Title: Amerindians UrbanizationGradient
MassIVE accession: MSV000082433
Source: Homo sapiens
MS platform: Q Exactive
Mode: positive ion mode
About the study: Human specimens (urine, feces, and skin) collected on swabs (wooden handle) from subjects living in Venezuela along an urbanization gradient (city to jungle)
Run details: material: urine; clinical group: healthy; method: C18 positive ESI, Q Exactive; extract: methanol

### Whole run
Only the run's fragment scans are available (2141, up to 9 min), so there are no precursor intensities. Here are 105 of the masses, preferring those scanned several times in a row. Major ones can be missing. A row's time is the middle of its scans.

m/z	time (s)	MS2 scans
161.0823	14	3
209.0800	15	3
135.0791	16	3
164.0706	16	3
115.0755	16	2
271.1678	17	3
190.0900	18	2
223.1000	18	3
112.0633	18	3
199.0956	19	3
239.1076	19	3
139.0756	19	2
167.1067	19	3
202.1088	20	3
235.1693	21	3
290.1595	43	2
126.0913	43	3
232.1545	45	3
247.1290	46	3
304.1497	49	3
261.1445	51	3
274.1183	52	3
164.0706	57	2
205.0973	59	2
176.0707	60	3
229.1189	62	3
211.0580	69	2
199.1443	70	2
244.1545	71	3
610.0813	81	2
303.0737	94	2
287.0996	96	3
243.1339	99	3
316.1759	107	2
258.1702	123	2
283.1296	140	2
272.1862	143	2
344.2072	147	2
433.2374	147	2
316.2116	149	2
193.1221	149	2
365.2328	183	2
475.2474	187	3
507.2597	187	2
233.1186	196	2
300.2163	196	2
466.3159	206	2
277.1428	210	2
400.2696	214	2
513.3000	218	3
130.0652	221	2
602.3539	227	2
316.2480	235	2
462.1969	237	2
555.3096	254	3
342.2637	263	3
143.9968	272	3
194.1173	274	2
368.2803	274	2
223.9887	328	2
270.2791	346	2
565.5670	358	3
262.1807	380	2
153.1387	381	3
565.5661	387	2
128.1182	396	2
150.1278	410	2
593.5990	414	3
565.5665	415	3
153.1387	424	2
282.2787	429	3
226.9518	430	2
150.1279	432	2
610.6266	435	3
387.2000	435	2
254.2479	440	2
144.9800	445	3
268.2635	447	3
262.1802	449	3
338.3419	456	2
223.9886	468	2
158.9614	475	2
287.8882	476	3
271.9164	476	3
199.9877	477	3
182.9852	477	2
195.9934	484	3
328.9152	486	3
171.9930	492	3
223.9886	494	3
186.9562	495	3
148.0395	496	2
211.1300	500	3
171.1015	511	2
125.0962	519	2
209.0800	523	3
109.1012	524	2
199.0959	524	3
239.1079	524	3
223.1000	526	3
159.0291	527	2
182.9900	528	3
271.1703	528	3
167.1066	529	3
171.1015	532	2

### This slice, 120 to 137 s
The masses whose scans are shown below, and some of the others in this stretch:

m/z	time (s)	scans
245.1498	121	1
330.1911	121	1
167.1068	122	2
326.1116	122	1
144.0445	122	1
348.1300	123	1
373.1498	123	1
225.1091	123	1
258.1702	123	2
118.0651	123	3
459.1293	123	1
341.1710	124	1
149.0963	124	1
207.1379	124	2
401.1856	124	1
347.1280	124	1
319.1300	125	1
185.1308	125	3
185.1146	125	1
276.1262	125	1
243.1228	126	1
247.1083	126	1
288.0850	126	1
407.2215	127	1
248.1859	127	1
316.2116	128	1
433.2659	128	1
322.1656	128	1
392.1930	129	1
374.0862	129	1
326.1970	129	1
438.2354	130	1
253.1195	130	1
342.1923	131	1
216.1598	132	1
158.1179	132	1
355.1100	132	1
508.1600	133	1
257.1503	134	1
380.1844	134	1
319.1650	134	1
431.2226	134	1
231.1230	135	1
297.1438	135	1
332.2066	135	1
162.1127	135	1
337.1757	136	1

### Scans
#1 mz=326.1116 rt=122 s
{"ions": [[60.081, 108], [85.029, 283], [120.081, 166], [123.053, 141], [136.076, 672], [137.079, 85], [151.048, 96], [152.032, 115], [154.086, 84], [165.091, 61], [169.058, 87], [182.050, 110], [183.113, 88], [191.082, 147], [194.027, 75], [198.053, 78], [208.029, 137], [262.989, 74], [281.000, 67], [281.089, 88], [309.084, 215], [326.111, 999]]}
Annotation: Tentatively indol-3-ylacetylglutamine, NC(=O)CCC(NC(=O)Cc1c[nH]c2ccccc12)C(=O)O or a related isomer (C15H17N3O4, [M+Na]+). Estimated probability 0.51. Class: Carboxylic acids and derivatives.
Peaks: m/z 60.081 C3H10N+ | m/z 85.029 C4H5O2+ | m/z 120.081 C8H10N+ | m/z 123.053 C4H8N2NaO+ | m/z 136.076 C8H10NO+ (C7H7N2NaO3 lost) | m/z 151.048 C5H8N2NaO2+ (C10H9NO2 lost) | m/z 152.032 C5H7NNaO3+ (C10H10N2O lost) | m/z 154.086 C8H12NO2+ (C7H5N2NaO2 lost) | m/z 165.091 C10H13O2+ (C5H4N3NaO2 lost) | m/z 169.058 C5H10N2NaO3+ (C10H7NO lost) | m/z 183.113 C9H15N2O2+ (C6H2NNaO2 lost) | m/z 191.082 C10H11N2O2+ (C5H6NNaO2 lost) | m/z 198.053 C10H9NNaO2+ (C5H8N2O2 lost) | m/z 281.089 C14H14N2NaO3+ (CH3NO lost) | m/z 309.084 C15H14N2NaO4+ (NH3 lost) | m/z 326.111 C15H17N3NaO4+ precursor
Possible structures for C15H17N3O4 [M+Na]+ (probability): indol-3-ylacetylglutamine, NC(=O)CCC(NC(=O)Cc1c[nH]c2ccccc12)C(=O)O, p=0.39 | none of these, p=0.61

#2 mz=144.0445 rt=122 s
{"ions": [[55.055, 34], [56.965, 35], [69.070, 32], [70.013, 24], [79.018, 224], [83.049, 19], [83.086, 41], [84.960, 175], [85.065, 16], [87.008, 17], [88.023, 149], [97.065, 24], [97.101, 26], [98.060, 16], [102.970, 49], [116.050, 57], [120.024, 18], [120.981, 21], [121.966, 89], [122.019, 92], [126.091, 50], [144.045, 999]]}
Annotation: Tentative composition C9H6NO+.

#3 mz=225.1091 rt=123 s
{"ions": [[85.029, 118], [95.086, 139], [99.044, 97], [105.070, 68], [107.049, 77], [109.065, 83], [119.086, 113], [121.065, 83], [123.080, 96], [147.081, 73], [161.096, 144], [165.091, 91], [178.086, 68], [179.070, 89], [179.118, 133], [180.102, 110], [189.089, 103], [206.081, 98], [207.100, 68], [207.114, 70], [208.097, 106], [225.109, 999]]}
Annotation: Ion C10H18NaO4+, likely [M+Na]+ of C10H18O4; structure open. This ion alone may not settle the call. Estimated probability 0.73.
Peaks: m/z 85.029 C4H5O2+ (C6H13NaO2 lost) | m/z 95.086 C7H11+ (C3H7NaO4 lost) | m/z 99.044 C5H7O2+ (C5H11NaO2 lost) | m/z 105.070 C8H9+ | m/z 107.049 C7H7O+ | m/z 109.065 C7H9O+ | m/z 119.086 C9H11+ | m/z 121.065 C8H9O+ | m/z 123.080 C8H11O+ | m/z 147.081 C10H11O+ | m/z 165.091 C10H13O2+ | m/z 207.100 C10H16NaO3+ (H2O lost) | m/z 225.109 C10H18NaO4+ precursor

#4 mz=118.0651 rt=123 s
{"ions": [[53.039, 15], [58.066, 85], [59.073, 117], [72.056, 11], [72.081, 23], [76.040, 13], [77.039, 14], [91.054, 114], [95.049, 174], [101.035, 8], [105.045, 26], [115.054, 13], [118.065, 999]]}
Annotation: Ion formula C8H8N+; adduct and structure open.

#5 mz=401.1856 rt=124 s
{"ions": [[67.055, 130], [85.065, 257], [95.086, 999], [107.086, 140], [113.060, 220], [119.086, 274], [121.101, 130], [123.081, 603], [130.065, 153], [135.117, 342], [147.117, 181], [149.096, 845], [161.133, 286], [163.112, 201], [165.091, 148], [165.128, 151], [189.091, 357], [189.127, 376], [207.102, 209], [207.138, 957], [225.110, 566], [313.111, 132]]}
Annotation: Ranked ion formulas (unconfirmed): C25H25N2O3+ 0.60; C17H29N4O5S+ 0.10. The first would be C25H24N2O3 as [M+H]+. Assuming C25H25N2O3+: assigned ions: 207.138 C13H19O2+, 207.102 C12H15O3+, 189.127 C13H17O+, 189.091 C12H13O2+, 165.128 C11H17O+, 165.091 C10H13O2+, 163.112 C11H15O+, 161.133 C12H17+, 149.096 C10H13O+, 147.117 C11H15+, 135.117 C10H15+, 130.065 C9H8N+, 123.081 C8H11O+, 121.101 C9H13+, 119.086 C9H11+, 113.060 C6H9O2+, 107.086 C8H11+, 95.086 C7H11+, 85.065 C5H9O+, 67.055 C5H7+.

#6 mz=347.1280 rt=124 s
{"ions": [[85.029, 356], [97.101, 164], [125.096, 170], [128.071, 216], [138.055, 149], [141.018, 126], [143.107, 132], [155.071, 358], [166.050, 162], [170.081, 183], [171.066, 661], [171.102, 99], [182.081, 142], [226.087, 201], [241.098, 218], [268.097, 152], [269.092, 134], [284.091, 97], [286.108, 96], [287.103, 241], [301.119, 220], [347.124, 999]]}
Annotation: By mass alone: 155.071 C8H11O3+, 143.107 C8H15O2+, 138.055 C7H8NO2+, 128.071 C6H10NO2+, 125.096 C8H13O+, 97.101 C7H13+, 85.029 C4H5O2+. Ranked ion formulas (unconfirmed): C14H23N2O6S+ 0.24.

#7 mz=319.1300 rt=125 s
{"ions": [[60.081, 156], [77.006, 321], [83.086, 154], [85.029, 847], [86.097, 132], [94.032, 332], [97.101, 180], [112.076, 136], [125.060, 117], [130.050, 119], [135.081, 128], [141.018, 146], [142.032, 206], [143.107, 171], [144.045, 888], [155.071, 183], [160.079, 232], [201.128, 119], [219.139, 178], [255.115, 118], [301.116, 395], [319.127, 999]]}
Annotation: Mass differences fit CH2O2 + H2O to 255.115. By mass alone: 155.071 C8H11O3+, 143.107 C8H15O2+, 135.081 C9H11O+, 130.050 C5H8NO3+, 125.060 C7H9O2+, 112.076 C6H10NO+, 97.101 C7H13+, 86.097 C5H12N+, 85.029 C4H5O2+, 83.086 C6H11+, 60.081 C3H10N+.

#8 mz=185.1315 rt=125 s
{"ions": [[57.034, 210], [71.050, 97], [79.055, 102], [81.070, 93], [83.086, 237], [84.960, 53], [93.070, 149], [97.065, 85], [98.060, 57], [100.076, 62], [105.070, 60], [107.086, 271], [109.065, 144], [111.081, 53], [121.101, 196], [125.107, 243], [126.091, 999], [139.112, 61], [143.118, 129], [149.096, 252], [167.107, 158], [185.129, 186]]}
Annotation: Mass differences fit C6H6 to 107.086. By mass alone: 121.101 C9H13+, 107.086 C8H11+, 105.070 C8H9+, 93.070 C7H9+, 83.086 C6H11+, 81.070 C6H9+, 79.055 C6H7+.

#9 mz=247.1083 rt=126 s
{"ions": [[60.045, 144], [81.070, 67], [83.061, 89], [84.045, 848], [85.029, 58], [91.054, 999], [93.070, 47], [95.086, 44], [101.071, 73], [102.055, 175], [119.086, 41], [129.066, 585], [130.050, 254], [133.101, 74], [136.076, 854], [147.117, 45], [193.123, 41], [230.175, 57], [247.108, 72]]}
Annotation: Likely Phenylacetylglutamine, NC(=O)CCC(NC(=O)Cc1ccccc1)C(=O)O (C13H16N2O4, [M+H-H2O]+). Estimated probability 0.87. Class: Carboxylic acids and derivatives.
Peaks: m/z 60.045 C2H6NO+ (C11H9NO2 lost) | m/z 81.070 C6H9+ (C7H6N2O3 lost) | m/z 83.061 C4H7N2+ (C9H8O3 lost) | m/z 84.045 C4H6NO+ (C9H9NO2 lost) | m/z 85.029 C4H5O2+ (C9H10N2O lost) | m/z 91.054 C7H7+ benzyl/tropylium | m/z 93.070 C7H9+ from *Cc1ccccc1 | m/z 95.086 C7H11+ (C6H4N2O3 lost) | m/z 101.071 C4H9N2O+ (C9H6O2 lost) | m/z 102.055 C4H8NO2+ (C9H7NO lost) | m/z 119.086 C9H11+ (C4H4N2O3 lost) | m/z 129.066 C5H9N2O2+ (C8H6O lost) | m/z 130.050 C5H8NO3+ from *C(CCC(N)=O)C(=O)O | m/z 133.101 C10H13+ (C3H2N2O3 lost) | m/z 136.076 C8H10NO+ from *NC(=O)Cc1ccccc1 | m/z 147.117 C11H15+ (C2N2O3 lost) | m/z 247.108 C13H15N2O3+ precursor
Possible structures (probability): Phenylacetylglutamine, NC(=O)CCC(NC(=O)Cc1ccccc1)C(=O)O as [M+H-H2O]+, p=0.87 | Antineoplaston A10, O=C1CCC(NC(=O)Cc2ccccc2)C(=O)N1 as [M+H]+, p=0.07 | none of these, p=0.06

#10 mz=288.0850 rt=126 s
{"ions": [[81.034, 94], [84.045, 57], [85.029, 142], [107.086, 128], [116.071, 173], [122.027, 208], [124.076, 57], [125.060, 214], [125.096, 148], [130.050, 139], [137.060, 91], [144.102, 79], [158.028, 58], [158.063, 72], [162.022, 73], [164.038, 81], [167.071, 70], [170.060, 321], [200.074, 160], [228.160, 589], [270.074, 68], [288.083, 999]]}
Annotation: Mass differences fit H2O to 270.074. By mass alone: 144.102 C7H14NO2+, 130.050 C5H8NO3+, 125.096 C8H13O+, 125.060 C7H9O2+, 124.076 C7H10NO+, 116.071 C5H10NO2+, 107.086 C8H11+, 85.029 C4H5O2+, 84.045 C4H6NO+, 81.034 C5H5O+.

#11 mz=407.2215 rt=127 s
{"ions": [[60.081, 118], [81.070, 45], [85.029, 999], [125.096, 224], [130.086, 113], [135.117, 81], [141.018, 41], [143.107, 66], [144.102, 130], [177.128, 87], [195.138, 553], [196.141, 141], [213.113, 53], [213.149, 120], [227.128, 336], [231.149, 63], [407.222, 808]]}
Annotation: Ion C18H35N2O6S+, likely [M+H]+ of C18H34N2O6S; structure open. This scan alone may not settle the call. Estimated probability 0.83.
Peaks: m/z 60.081 C3H10N+ | m/z 81.070 C6H9+ | m/z 85.029 C4H5O2+ | m/z 125.096 C8H13O+ | m/z 130.086 C6H12NO2+ | m/z 135.117 C10H15+ | m/z 141.018 C6H5O4+ | m/z 143.107 C8H15O2+ | m/z 144.102 C7H14NO2+ | m/z 177.128 C12H17O+ | m/z 195.138 C12H19O2+ | m/z 213.113 C11H17O4+ (C7H18N2O2S lost) | m/z 213.149 C12H21O3+ (C6H14N2O3S lost) | m/z 227.128 C12H19O4+ (C6H16N2O2S lost) | m/z 407.222 C18H35N2O6S+ precursor
Possible structures for C18H34N2O6S [M+H]+ (probability): CCCCCC(CC(=O)OC(CC(=O)[O-])C[N+](C)(C)C)SCC(N)C(=O)O (in silico), p=0.15 | none of these, p=0.85

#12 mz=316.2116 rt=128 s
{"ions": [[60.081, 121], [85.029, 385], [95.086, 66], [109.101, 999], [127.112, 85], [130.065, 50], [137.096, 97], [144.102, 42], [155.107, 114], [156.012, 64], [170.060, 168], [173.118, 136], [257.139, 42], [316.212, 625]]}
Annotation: Tentatively the lipid CAR 9:1;O (C16H29NO5, [M+H]+). Estimated probability 0.68.
Peaks: m/z 60.081 C3H10N+ | m/z 85.029 C4H5O2+ | m/z 95.086 C7H11+ | m/z 109.101 C8H13+ | m/z 127.112 C8H15O+ (C8H15NO4 lost) | m/z 130.065 C9H8N+ | m/z 137.096 C9H13O+ (C7H17NO4 lost) | m/z 144.102 C7H14NO2+ (C9H16O3 lost) | m/z 155.107 C9H15O2+ (C7H15NO3 lost) | m/z 173.118 C9H17O3+ (C7H13NO2 lost) | m/z 257.139 C13H21O5+ (C3H9N lost) | m/z 316.212 C16H30NO5+ precursor

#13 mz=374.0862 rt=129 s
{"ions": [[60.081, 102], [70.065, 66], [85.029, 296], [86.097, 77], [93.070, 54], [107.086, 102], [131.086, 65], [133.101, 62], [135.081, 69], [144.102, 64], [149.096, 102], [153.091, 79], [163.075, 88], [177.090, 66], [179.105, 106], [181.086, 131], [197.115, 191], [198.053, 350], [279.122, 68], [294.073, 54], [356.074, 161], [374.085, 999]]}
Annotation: Tentative composition C16H17NNaO8+. This ion alone may not settle the call. Estimated probability 0.68.
Peaks: m/z 60.081 C3H10N+ | m/z 70.065 C4H8N+ | m/z 85.029 C4H5O2+ | m/z 86.097 C5H12N+ | m/z 93.070 C7H9+ | m/z 107.086 C8H11+ | m/z 131.086 C10H11+ | m/z 133.101 C10H13+ | m/z 135.081 C9H11O+ | m/z 149.096 C10H13O+ | m/z 153.091 C9H13O2+ | m/z 163.075 C10H11O2+ | m/z 181.086 C10H13O3+ (C6H4NNaO5 lost) | m/z 198.053 C10H9NNaO2+ (C6H8O6 lost) | m/z 294.073 C15H13NNaO4+ (CH4O4 lost) | m/z 356.074 C16H15NNaO7+ (H2O lost) | m/z 374.085 C16H17NNaO8+ precursor

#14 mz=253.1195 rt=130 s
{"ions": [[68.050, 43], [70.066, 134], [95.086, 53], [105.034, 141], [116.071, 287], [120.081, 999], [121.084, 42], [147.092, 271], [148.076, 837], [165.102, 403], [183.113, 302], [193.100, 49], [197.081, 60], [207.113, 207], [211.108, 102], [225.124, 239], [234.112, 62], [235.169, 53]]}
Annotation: Ion C12H17N2O4+, likely [M+H]+ of C12H16N2O4; structure open. Estimated probability 0.72. Class: Carboxylic acids and derivatives.
Peaks: m/z 68.050 C4H6N+ (C8H11NO4 lost) | m/z 70.066 C4H8N+ (C8H9NO4 lost) | m/z 95.086 C7H11+ (C5H6N2O4 lost) | m/z 105.034 C7H5O+ (C5H12N2O3 lost) | m/z 116.071 C5H10NO2+ (C7H7NO2 lost) | m/z 120.081 C8H10N+ (C4H7NO4 lost) | m/z 147.092 C9H11N2+ (C3H6O4 lost) | m/z 148.076 C9H10NO+ (C3H7NO3 lost) | m/z 165.102 C9H13N2O+ (C3H4O3 lost) | m/z 183.113 C9H15N2O2+ (C3H2O2 lost) | m/z 197.081 C10H13O4+ (C2H4N2 lost) | m/z 207.113 C11H15N2O2+ (CH2O2 lost) | m/z 211.108 C10H15N2O3+ (C2H2O lost) | m/z 225.124 C11H17N2O3+ (CO lost)
Possible structures for C12H16N2O4 [M+H]+ (probability): CC(=O)NC(CCCn1cccc1C=O)C(=O)O (in silico), p=0.17 | none of these, p=0.83

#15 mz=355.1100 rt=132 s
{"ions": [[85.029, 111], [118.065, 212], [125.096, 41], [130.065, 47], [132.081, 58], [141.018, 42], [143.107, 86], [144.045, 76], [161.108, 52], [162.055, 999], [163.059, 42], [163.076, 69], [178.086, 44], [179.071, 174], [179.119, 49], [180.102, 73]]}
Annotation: By mass alone: 161.108 C10H13N2+, 143.107 C8H15O2+, 132.081 C9H10N+, 118.065 C8H8N+, 85.029 C4H5O2+.

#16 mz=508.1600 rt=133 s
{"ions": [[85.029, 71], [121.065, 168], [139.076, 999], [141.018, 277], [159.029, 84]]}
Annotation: Tentative composition C27H26NO9+. Estimated probability 0.59.
Peaks: m/z 85.029 C4H5O2+ | m/z 121.065 C8H9O+ | m/z 139.076 C8H11O2+ | m/z 141.018 C6H5O4+ | m/z 159.029 C6H7O5+

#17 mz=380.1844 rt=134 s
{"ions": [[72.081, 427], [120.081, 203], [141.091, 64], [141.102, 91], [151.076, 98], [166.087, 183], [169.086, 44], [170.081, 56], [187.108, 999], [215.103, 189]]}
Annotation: Tentatively Asp-Val-Phe, CC(C)C(NC(=O)C(N)CC(=O)O)C(=O)NC(Cc1ccccc1)C(=O)O or a related isomer (C18H25N3O6, [M+H]+). Estimated probability 0.52.
Peaks: m/z 72.081 C4H10N+ | m/z 120.081 C8H10N+ | m/z 141.091 C8H13O2+ | m/z 141.102 C7H13N2O+ | m/z 151.076 C9H11O2+ | m/z 166.087 C9H12NO2+ | m/z 169.086 C9H13O3+ | m/z 170.081 C8H12NO3+ | m/z 187.108 C8H15N2O3+ (C10H11NO3 lost) | m/z 215.103 C9H15N2O4+ (C9H11NO2 lost)
Possible structures for C18H25N3O6 [M+H]+ (probability): Asp-Val-Phe, CC(C)C(NC(=O)C(N)CC(=O)O)C(=O)NC(Cc1ccccc1)C(=O)O, p=0.29 | none of these, p=0.71

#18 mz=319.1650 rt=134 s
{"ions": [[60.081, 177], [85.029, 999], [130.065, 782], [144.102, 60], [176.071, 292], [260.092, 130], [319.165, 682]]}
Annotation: Likely C[N+](C)(C)CC(CC(=O)[O-])OC(=O)Cc1c[nH]c2ccccc12 (C17H22N2O4, [M+H]+). Estimated probability 0.72.
Peaks: m/z 60.081 C3H10N+ protonated trimethylamine | m/z 85.029 C4H5O2+ acylcarnitine marker | m/z 130.065 C9H8N+ indolylmethyl (quinolinium) | m/z 144.102 C7H14NO2+ from *C(CC(=O)[O-])C[N+](C)(C)C | m/z 176.071 C10H10NO2+ from *OC(=O)Cc1c[nH]c2ccccc12 | m/z 260.092 C14H14NO4+ (C3H9N lost) | m/z 319.165 C17H23N2O4+ precursor
Possible structures for C17H22N2O4 [M+H]+ (probability): C[N+](C)(C)CC(CC(=O)[O-])OC(=O)Cc1c[nH]c2ccccc12, p=0.72 | none of these, p=0.28

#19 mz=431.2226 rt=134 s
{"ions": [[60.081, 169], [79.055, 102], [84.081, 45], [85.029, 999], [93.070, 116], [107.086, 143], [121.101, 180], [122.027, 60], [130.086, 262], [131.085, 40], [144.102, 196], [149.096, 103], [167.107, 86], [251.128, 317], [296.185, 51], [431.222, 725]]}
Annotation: Tentative composition C20H35N2O6S+. Estimated probability 0.59.
Peaks: m/z 60.081 C3H10N+ | m/z 79.055 C6H7+ | m/z 84.081 C5H10N+ | m/z 85.029 C4H5O2+ | m/z 93.070 C7H9+ | m/z 107.086 C8H11+ | m/z 121.101 C9H13+ | m/z 122.027 C3H8NO2S+ | m/z 130.086 C6H12NO2+ | m/z 131.085 C10H11+ | m/z 144.102 C7H14NO2+ | m/z 149.096 C10H13O+ | m/z 167.107 C10H15O2+ | m/z 251.128 C14H19O4+ (C6H16N2O2S lost) | m/z 296.185 C16H26NO4+ (C4H9NO2S lost) | m/z 431.222 C20H35N2O6S+ precursor

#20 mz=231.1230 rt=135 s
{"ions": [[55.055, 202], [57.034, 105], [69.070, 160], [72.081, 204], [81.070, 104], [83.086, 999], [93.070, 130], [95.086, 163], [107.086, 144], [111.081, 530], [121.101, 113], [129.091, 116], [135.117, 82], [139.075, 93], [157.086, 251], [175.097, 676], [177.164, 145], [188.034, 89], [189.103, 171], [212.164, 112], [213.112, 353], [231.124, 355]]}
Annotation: Ion C11H19O5+, likely [M+H]+ of C11H18O5; structure open. Estimated probability 0.85.
Peaks: m/z 55.055 C4H7+ (C7H12O5 lost) | m/z 57.034 C3H5O+ (C8H14O4 lost) | m/z 69.070 C5H9+ (C6H10O5 lost) | m/z 81.070 C6H9+ (C5H10O5 lost) | m/z 83.086 C6H11+ (C5H8O5 lost) | m/z 93.070 C7H9+ (C4H10O5 lost) | m/z 95.086 C7H11+ (C4H8O5 lost) | m/z 107.086 C8H11+ (C3H8O5 lost) | m/z 111.081 C7H11O+ (C4H8O4 lost) | m/z 121.101 C9H13+ (C2H6O5 lost) | m/z 129.091 C7H13O2+ (C4H6O3 lost) | m/z 135.117 C10H15+ (CH4O5 lost) | m/z 139.075 C8H11O2+ (C3H8O3 lost) | m/z 157.086 C8H13O3+ (C3H6O2 lost) | m/z 175.097 C8H15O4+ (C3H4O lost) | m/z 213.112 C11H17O4+ (H2O lost) | m/z 231.124 C11H19O5+ precursor
Possible structures for C11H18O5 [M+H]+ (probability): 8-(oxiran-2-ylmethoxy)-8-oxooctanoic acid, O=C(O)CCCCCCC(=O)OCC1CO1, p=0.28 | none of these, p=0.72

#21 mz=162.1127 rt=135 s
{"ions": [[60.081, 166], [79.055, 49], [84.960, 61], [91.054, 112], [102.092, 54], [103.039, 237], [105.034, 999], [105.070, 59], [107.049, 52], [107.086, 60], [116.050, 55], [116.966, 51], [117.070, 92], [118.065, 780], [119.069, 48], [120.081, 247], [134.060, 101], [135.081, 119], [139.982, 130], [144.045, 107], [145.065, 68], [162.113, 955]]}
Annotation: Ion formula C7H16NO3+; adduct and structure open. Much of the strong signal is not assigned to this ion.

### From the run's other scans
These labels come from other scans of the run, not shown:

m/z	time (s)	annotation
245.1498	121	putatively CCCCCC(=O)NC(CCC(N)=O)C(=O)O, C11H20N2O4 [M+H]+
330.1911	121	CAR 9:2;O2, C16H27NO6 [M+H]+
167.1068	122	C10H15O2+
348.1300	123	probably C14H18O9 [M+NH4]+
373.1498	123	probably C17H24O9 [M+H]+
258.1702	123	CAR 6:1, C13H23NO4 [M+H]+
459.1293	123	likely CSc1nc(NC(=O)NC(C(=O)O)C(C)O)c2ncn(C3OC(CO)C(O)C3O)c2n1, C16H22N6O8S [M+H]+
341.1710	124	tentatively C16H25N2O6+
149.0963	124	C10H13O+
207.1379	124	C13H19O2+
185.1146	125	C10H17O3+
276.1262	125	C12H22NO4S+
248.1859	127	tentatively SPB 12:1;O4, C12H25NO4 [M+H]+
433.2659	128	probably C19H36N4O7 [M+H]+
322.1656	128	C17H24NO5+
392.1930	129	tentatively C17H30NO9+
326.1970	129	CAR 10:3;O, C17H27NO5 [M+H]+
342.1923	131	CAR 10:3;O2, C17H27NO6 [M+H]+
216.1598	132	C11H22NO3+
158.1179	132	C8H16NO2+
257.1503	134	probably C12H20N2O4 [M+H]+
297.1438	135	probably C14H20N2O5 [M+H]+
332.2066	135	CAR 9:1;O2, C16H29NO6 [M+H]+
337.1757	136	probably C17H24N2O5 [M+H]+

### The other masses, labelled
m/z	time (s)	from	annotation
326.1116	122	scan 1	tentatively indol-3-ylacetylglutamine or an isomer, C15H17N3O4 [M+Na]+
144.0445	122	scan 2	tentatively C9H6NO+
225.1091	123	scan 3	probably C10H18O4 [M+Na]+
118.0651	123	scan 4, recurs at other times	probably C8H8N+ (perhaps background, or a peak's tail)
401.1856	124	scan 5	unknown
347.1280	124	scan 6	unknown
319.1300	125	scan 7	unknown
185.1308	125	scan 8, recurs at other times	unknown (perhaps background, or a peak's tail)
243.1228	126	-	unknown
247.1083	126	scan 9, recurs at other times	likely Phenylacetylglutamine, C13H16N2O4 [M+H-H2O]+ (perhaps background, or a peak's tail)
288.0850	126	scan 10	unknown
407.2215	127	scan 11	probably C18H34N2O6S [M+H]+
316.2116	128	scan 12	tentatively CAR 9:1;O, C16H29NO5 [M+H]+
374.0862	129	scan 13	tentatively C16H17NNaO8+
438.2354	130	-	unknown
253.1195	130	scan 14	probably C12H16N2O4 [M+H]+
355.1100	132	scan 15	unknown
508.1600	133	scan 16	tentatively C27H26NO9+
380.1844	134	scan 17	tentatively Asp-Val-Phe or an isomer, C18H25N3O6 [M+H]+
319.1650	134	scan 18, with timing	likely C[N+](C)(C)CC(CC(=O)[O-])OC(=O)Cc1c[nH]c2ccccc12, C17H22N2O4 [M+H]+, though it may just be [M+H-H2O]+ of the molecule that gives 337.1757 (C17H24N2O5)
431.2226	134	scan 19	tentatively C20H35N2O6S+
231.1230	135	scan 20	probably C11H18O5 [M+H]+
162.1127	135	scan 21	probably C7H16NO3+ (the spectrum may be mixed)